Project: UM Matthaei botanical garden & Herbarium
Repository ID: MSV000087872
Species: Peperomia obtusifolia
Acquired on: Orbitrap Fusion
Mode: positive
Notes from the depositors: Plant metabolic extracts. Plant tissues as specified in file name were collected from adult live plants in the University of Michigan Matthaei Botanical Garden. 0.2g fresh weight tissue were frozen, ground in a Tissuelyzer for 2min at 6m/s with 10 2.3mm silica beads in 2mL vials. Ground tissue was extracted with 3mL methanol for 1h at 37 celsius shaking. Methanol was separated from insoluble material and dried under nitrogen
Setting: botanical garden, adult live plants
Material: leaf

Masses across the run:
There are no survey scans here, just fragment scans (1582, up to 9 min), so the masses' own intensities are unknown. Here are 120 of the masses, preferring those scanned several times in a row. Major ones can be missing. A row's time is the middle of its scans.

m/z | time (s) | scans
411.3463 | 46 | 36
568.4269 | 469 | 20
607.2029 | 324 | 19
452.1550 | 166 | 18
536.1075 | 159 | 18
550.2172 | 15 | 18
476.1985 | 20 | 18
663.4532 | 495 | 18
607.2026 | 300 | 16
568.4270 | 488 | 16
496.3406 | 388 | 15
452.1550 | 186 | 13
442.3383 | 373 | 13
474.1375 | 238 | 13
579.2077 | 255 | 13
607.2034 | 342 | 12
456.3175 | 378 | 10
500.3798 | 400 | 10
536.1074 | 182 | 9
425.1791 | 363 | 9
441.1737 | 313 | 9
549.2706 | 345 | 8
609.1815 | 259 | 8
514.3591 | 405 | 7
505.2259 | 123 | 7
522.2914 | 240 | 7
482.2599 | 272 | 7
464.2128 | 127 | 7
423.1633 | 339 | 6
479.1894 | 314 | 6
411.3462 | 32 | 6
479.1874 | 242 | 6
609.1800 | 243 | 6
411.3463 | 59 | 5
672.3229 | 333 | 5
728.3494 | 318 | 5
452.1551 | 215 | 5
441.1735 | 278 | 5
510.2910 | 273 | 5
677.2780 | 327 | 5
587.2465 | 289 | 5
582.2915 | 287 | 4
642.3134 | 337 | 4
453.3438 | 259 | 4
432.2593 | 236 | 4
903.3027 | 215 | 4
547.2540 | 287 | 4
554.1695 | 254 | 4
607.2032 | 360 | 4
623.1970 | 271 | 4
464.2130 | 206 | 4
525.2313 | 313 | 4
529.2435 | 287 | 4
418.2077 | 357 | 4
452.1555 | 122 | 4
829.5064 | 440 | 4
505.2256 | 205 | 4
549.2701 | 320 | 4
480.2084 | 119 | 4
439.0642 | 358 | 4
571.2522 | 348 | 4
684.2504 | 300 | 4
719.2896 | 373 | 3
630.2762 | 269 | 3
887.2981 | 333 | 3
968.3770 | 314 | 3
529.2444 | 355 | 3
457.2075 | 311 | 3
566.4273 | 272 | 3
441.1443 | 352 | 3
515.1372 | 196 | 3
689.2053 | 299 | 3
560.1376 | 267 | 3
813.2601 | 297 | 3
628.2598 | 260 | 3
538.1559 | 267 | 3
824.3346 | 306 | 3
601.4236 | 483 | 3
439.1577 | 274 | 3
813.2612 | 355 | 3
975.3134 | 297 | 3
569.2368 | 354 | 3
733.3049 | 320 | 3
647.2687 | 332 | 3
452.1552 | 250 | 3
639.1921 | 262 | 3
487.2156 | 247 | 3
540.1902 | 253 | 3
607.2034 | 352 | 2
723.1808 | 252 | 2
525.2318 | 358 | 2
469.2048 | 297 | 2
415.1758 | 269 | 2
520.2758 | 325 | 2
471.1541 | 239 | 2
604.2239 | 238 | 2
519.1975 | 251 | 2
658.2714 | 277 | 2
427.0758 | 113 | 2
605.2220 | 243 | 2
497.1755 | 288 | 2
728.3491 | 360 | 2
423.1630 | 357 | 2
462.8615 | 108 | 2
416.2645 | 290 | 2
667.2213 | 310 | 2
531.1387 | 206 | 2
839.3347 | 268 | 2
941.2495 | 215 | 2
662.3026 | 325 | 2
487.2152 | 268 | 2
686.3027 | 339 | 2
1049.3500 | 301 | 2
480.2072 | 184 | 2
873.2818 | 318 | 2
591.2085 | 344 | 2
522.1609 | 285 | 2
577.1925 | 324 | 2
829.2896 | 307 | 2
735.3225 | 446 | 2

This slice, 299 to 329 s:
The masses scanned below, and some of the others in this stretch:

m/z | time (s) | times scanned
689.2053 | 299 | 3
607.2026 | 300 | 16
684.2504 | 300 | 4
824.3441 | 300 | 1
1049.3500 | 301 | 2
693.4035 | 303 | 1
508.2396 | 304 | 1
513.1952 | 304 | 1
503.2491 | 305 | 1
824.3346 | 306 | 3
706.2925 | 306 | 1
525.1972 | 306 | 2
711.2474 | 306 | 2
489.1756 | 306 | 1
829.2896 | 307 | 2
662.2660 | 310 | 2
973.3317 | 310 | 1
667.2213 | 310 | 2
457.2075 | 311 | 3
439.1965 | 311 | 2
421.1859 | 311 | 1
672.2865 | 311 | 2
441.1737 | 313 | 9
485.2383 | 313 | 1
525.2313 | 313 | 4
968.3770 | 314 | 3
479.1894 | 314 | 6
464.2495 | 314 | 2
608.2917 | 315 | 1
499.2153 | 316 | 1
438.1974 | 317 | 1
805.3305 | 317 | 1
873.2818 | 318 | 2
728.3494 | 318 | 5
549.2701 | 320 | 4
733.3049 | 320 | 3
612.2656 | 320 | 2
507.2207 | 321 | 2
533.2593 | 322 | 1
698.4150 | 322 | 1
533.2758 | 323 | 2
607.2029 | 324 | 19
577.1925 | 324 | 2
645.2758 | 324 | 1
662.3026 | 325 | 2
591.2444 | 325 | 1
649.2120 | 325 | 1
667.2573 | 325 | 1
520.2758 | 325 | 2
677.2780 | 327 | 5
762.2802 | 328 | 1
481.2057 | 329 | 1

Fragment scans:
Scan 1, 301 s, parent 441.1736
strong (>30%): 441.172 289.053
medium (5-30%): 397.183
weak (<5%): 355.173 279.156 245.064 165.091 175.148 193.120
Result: Ion C19H30NaO10+, likely [M+Na]+ of C19H30O10; structure open.

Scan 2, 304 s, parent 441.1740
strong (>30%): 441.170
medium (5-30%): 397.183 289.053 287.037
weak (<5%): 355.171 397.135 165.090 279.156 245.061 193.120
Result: Ion C19H30NaO10+, likely [M+Na]+ of C19H30O10; structure open.

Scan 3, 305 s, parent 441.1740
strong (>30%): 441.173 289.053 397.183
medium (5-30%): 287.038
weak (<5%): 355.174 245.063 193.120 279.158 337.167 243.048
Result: Ion C19H30NaO10+, likely [M+Na]+ of C19H30O10; structure open.
Structure candidates for C19H30O10 [M+Na]+, most likely first: CC(C)C1=CC(OC2OC(COC(=O)CC(=O)O)C(O)C(O)C2O)C(C)(O)CC1 (17%); C=CC(C)(O)CCC=C(C)COC1OC(COC(=O)CC(=O)O)C(O)C(O)C1O (in silico) (5%); not listed (78%)

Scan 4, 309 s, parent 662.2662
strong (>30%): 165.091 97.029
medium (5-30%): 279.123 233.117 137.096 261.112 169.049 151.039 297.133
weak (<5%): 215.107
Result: Ion formula probably C29H44NO16+.

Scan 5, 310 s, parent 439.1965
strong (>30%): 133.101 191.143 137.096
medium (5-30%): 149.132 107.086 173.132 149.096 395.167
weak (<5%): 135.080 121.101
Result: Fragment formulas: 191.143 C13H19O+, 133.101 C10H13+. Composition C22H31O9+; not identified further.

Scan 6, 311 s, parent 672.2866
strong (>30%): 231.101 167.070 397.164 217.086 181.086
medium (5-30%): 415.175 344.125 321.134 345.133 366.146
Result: Ion C31H46NO15+, likely [M+NH4]+ of C31H42O15; structure open.

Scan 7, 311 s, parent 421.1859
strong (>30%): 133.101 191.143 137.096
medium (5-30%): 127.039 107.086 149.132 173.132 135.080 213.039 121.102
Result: Composition C22H29O8+; not identified further.

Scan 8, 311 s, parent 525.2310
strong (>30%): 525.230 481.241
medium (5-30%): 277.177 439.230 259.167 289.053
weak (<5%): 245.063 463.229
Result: Assigned product ions: 481.241 C23H38NaO9+, 277.177 C15H26NaO3+. Ion C24H38NaO11+, likely [M+Na]+ of C24H38O11; structure open.

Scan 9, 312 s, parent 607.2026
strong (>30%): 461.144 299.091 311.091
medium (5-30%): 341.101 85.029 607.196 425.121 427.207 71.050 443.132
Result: Peaks explained: 461.144 C23H25O10+, 299.091 C17H15O5+. Likely embinin, COc1ccc(-c2cc(=O)c3c(O)c(C4OC(CO)C(O)C(O)C4OC4OC(C)C(O)C(O)C4O)c(OC)cc3o2)cc1 or a close isomer (C29H34O14, [M+H]+).

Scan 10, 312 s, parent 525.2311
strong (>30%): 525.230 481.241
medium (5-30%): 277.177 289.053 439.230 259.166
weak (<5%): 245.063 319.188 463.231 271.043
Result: Assigned product ions: 481.241 C23H38NaO9+, 439.230 C21H36NaO8+, 289.053 C9H14NaO9+, 277.177 C15H26NaO3+, 259.166 C15H24NaO2+, 245.063 C8H14NaO7+. Ion C24H38NaO11+, likely [M+Na]+ of C24H38O11; structure open.

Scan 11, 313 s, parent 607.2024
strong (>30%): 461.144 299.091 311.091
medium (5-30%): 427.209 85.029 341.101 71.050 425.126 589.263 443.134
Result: Peaks explained: 461.144 C23H25O10+, 427.209 C25H31O6+, 341.101 C19H17O6+, 311.091 C18H15O5+, 299.091 C17H15O5+, 85.029 C4H5O2+. Likely embinin, COc1ccc(-c2cc(=O)c3c(O)c(C4OC(CO)C(O)C(O)C4OC4OC(C)C(O)C(O)C4O)c(OC)cc3o2)cc1 or a close isomer (C29H34O14, [M+H]+).

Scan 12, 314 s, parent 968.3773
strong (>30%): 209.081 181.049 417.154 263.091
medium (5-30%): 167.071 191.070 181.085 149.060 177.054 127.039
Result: Not annotated.

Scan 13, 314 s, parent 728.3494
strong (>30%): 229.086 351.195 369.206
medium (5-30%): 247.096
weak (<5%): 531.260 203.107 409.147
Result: Peaks explained: 369.206 C23H29O4+, 351.195 C23H27O3+, 229.086 C14H13O3+. Ion formula probably C35H54NO15+.

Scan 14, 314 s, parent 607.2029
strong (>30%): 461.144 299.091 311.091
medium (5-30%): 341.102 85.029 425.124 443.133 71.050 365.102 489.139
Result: Fragments: 461.144 C23H25O10+, 299.091 C17H15O5+. Likely embinin, COc1ccc(-c2cc(=O)c3c(O)c(C4OC(CO)C(O)C(O)C4OC4OC(C)C(O)C(O)C4O)c(OC)cc3o2)cc1 or a close isomer (C29H34O14, [M+H]+).

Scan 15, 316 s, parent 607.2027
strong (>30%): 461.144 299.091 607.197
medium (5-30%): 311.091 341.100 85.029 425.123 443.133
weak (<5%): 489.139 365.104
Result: Fragment formulas: 461.144 C23H25O10+, 299.091 C17H15O5+. Likely embinin, COc1ccc(-c2cc(=O)c3c(O)c(C4OC(CO)C(O)C(O)C4OC4OC(C)C(O)C(O)C4O)c(OC)cc3o2)cc1 or a close isomer (C29H34O14, [M+H]+).

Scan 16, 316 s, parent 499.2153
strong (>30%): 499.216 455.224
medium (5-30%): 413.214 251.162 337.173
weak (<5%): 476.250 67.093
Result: Fragment formulas: 455.224 C21H36NaO9+, 413.214 C19H34NaO8+. Ion C22H36NaO11+, likely [M+Na]+ of C22H36O11; structure open.

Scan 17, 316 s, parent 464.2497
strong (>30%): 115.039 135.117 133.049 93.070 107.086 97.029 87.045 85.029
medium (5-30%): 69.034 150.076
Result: Fragments: 135.117 C10H15+, 115.039 C5H7O3+. Ion C21H38NO10+, likely [M+NH4]+ of C21H34O10; structure open. Likely class: Prenol lipids.
Structure candidates for C21H34O10 [M+NH4]+, most likely first: CC1(C)C2CC=C(COC3OC(COC4OCC(O)(CO)C4O)C(O)C(O)C3O)C1C2 (7%); CC1(C)C2CC=C(COC3OC(COC4OC(CO)C(O)C4O)C(O)C(O)C3O)C1C2 (6%); CC1(C)C2C=C(COC3OC(COC4OCC(O)(CO)C4O)C(O)C(O)C3O)CC1C2 (6%); CC1(C)C2CC=C(COC3OC(COC4OCC(O)C(O)C4O)C(O)C(O)C3O)C1C2 (5%); not listed (76%)

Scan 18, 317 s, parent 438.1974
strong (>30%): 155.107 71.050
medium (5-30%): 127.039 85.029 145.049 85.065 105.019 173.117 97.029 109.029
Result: Ion C18H32NO11+, likely [M+NH4]+ of C18H28O11; structure open.

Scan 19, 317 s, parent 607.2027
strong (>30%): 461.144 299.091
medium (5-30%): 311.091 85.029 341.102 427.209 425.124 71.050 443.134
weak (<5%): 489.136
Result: Fragments: 461.144 C23H25O10+, 299.091 C17H15O5+. Likely embinin, COc1ccc(-c2cc(=O)c3c(O)c(C4OC(CO)C(O)C(O)C4OC4OC(C)C(O)C(O)C4O)c(OC)cc3o2)cc1 or a close isomer (C29H34O14, [M+H]+).

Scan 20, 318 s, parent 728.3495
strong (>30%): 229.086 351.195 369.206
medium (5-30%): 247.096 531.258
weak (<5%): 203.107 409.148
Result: Ion formula probably C35H54NO15+.

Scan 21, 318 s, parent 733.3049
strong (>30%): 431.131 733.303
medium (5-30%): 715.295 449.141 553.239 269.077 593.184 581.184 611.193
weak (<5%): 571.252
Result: Ion C35H50NaO15+, likely [M+Na]+ of C35H50O15; structure open.

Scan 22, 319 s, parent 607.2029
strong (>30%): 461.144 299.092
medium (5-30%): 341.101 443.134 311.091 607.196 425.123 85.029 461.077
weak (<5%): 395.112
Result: Likely embinin, COc1ccc(-c2cc(=O)c3c(O)c(C4OC(CO)C(O)C(O)C4OC4OC(C)C(O)C(O)C4O)c(OC)cc3o2)cc1 or a close isomer (C29H34O14, [M+H]+).

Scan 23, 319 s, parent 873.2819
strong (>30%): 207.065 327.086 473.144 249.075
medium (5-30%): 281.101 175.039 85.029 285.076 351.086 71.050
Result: Ion C42H49O20+, likely [M+H]+ of C42H48O20; structure open.

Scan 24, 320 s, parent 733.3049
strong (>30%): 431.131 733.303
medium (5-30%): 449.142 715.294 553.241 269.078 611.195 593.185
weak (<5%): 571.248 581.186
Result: Ion C35H50NaO15+, likely [M+Na]+ of C35H50O15; structure open.

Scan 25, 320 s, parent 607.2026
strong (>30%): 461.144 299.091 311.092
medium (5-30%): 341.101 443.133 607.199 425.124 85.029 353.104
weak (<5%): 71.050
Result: Likely embinin, COc1ccc(-c2cc(=O)c3c(O)c(C4OC(CO)C(O)C(O)C4OC4OC(C)C(O)C(O)C4O)c(OC)cc3o2)cc1 or a close isomer (C29H34O14, [M+H]+).

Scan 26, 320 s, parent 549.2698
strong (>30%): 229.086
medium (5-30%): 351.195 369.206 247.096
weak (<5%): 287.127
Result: Composition C29H41O10+; not identified further.

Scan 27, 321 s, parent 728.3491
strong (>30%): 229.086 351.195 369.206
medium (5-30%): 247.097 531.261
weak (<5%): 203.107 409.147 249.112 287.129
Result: Appears at about the same time as scan 21, and the two masses fit one molecule, C35H50O15, as [M+Na]+ there and [M+NH4]+ here. So this ion is probably C35H54NO15+.

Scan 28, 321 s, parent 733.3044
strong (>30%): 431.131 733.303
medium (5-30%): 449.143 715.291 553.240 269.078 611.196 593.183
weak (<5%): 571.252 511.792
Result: Ion C35H50NaO15+, likely [M+Na]+ of C35H50O15; structure open.

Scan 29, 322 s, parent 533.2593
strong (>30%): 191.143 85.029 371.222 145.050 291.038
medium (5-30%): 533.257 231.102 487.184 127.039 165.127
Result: Fragments: 371.222 C23H31O4+, 191.143 C13H19O+, 85.029 C4H5O2+. Ion formula probably C25H41O12+.

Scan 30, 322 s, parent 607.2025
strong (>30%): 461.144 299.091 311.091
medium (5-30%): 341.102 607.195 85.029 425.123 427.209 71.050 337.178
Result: Likely embinin, COc1ccc(-c2cc(=O)c3c(O)c(C4OC(CO)C(O)C(O)C4OC4OC(C)C(O)C(O)C4O)c(OC)cc3o2)cc1 or a close isomer (C29H34O14, [M+H]+).

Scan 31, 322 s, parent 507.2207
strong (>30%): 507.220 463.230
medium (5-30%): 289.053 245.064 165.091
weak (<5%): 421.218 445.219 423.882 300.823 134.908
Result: Assigned product ions: 463.230 C23H36NaO8+, 289.053 C9H14NaO9+, 245.064 C8H14NaO7+. Ion C24H36NaO10+, likely [M+Na]+ of C24H36O10; structure open.

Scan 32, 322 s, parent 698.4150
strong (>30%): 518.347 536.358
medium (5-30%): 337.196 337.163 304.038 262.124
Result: Ion formula probably C36H60NO12+. This scan alone may not settle the call.

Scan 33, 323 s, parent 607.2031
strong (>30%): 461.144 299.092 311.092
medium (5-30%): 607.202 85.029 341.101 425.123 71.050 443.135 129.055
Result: Fragment formulas: 461.144 C23H25O10+, 299.092 C17H15O5+. Likely embinin, COc1ccc(-c2cc(=O)c3c(O)c(C4OC(CO)C(O)C(O)C4OC4OC(C)C(O)C(O)C4O)c(OC)cc3o2)cc1 or a close isomer (C29H34O14, [M+H]+).

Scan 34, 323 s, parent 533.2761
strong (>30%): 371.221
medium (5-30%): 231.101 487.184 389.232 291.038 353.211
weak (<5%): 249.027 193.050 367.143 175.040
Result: Ion formula probably C29H41O9+.

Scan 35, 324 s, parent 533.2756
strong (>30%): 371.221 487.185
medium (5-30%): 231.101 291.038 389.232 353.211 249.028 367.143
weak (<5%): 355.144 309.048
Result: Ion formula probably C29H41O9+. This scan alone may not settle the call.

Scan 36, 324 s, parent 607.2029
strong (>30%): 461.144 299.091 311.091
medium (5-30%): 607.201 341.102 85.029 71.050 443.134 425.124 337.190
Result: Likely embinin, COc1ccc(-c2cc(=O)c3c(O)c(C4OC(CO)C(O)C(O)C4OC4OC(C)C(O)C(O)C4O)c(OC)cc3o2)cc1 or a close isomer (C29H34O14, [M+H]+).

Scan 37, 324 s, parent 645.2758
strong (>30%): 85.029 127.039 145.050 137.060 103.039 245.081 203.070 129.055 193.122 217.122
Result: Composition C30H45O15+; not identified further. Another ion of the same compound would help confirm this.

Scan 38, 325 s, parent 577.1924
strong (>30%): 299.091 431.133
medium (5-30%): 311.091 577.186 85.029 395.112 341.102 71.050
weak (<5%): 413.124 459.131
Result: Ion C28H33O13+, likely [M+H]+ of C28H32O13; structure open. Likely class: Flavonoids.

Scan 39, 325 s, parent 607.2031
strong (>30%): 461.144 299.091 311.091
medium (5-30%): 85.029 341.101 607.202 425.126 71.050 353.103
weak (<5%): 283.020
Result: Likely embinin, COc1ccc(-c2cc(=O)c3c(O)c(C4OC(CO)C(O)C(O)C4OC4OC(C)C(O)C(O)C4O)c(OC)cc3o2)cc1 or a close isomer (C29H34O14, [M+H]+).

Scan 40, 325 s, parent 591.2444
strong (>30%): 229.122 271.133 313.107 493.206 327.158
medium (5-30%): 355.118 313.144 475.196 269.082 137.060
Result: Ranked ion formulas (unconfirmed): C30H39O12+ 0.73. Under C30H39O12+: fragment formulas: 271.133 C17H19O3+, 229.122 C15H17O2+.

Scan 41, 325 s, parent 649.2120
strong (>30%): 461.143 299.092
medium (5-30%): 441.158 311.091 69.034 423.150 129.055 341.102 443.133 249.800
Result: Ion formula probably C31H37O15+.
Structure candidates for C31H36O15 [M+H]+, most likely first: Embigenin 2''-(2'''-acetylrhamnoside), COc1ccc(-c2cc(=O)c3c(O)c(C4OC(CO)C(O)C(O)C4OC4OC(C)C(O)C(O)C4OC(C)=O)c(OC)cc3o2)cc1 (17%); COc1ccc(-c2cc(=O)c3c(O)c(C4OC(CO)C(O)C(OC(C)=O)C4OC4OC(C)C(O)C(O)C4O)c(OC)cc3o2)cc1 (3%); not listed (80%)

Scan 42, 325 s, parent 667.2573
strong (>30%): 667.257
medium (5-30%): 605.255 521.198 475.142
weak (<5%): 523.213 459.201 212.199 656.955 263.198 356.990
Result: Ion C30H44NaO15+, likely [M+Na]+ of C30H44O15; structure open. Another ion of the same compound would help confirm this.

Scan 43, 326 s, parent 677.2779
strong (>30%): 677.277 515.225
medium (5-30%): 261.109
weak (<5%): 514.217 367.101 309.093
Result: Ion C32H46NaO14+, likely [M+Na]+ of C32H46O14; structure open. Likely class: Diarylheptanoids.

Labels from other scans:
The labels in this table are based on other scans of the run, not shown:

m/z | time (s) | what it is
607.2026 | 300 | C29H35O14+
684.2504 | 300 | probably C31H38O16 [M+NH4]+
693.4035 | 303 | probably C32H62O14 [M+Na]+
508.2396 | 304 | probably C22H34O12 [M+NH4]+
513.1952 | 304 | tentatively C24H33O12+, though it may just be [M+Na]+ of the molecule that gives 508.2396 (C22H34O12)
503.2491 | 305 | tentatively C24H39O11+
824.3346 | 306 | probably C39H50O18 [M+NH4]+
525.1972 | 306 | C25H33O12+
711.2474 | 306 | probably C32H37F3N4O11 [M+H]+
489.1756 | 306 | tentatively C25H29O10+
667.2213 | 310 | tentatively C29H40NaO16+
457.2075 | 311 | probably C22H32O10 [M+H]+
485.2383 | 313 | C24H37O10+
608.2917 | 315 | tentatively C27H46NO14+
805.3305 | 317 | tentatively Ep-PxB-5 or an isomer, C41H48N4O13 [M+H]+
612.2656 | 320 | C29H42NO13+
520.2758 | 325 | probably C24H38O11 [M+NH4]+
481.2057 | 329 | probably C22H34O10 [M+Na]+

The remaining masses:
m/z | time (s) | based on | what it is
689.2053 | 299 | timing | probably [M+Na]+ of the molecule that gives 684.2504 (C31H38O16)
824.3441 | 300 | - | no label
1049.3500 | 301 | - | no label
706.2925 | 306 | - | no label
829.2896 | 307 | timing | probably [M+Na]+ of the molecule that gives 824.3346 (C39H50O18)
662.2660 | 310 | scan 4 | tentatively C29H44NO16+
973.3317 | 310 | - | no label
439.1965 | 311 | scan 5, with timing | probably [M+H-H2O]+ of the molecule that gives 457.2075 (C22H32O10)
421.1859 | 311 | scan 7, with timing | probably [M+H-2H2O]+ of the molecule that gives 457.2075 (C22H32O10)
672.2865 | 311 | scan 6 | probably C31H42O15 [M+NH4]+
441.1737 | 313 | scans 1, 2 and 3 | probably C19H30O10 [M+Na]+
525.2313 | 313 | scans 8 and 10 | probably C24H38O11 [M+Na]+
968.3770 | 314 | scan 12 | no label
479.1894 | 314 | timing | probably [M+Na]+ of the molecule that gives 457.2075 (C22H32O10)
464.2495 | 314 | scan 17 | probably C21H34O10 [M+NH4]+
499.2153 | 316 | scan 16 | probably C22H36O11 [M+Na]+
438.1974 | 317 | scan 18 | probably C18H28O11 [M+NH4]+
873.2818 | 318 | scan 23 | probably C42H48O20 [M+H]+
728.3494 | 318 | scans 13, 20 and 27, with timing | probably [M+NH4]+ of the molecule that gives 733.3049 (C35H50O15)
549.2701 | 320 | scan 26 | C29H41O10+
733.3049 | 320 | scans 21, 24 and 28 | probably C35H50O15 [M+Na]+
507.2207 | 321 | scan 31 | probably C24H36O10 [M+Na]+
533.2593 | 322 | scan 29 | tentatively C25H41O12+
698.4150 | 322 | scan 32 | tentatively C36H60NO12+
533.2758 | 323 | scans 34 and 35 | tentatively C29H41O9+
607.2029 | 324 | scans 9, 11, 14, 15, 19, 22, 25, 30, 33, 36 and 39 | likely embinin or an isomer, C29H34O14 [M+H]+
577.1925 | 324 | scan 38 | probably C28H32O13 [M+H]+
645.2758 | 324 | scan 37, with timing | probably [M+H]+ of the molecule that gives 667.2573 (C30H44O15)
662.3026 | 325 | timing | probably [M+NH4]+ of the molecule that gives 667.2573 (C30H44O15)
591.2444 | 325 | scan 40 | no label
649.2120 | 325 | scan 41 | tentatively C31H37O15+
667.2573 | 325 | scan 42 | probably C30H44O15 [M+Na]+
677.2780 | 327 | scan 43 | probably C32H46O14 [M+Na]+
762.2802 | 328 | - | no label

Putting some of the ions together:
- At 300 s, 2 masses probably come from one molecule, C31H38O16: 684.2504 [M+NH4]+ and 689.2053 [M+Na]+.
- At 306 s, 2 masses probably come from one molecule, C39H50O18: 824.3346 [M+NH4]+ and 829.2896 [M+Na]+.
- At 311 s, 4 masses probably come from one molecule, C22H32O10: 457.2075 [M+H]+, 479.1894 [M+Na]+, 439.1965 [M+H-H2O]+ and 421.1859 [M+H-2H2O]+.
- At 320 s, 2 masses probably come from one molecule, C35H50O15: 733.3049 [M+Na]+ and 728.3494 [M+NH4]+.
- At 325 s, 3 masses probably come from one molecule, C30H44O15: 667.2573 [M+Na]+, 645.2758 [M+H]+ and 662.3026 [M+NH4]+.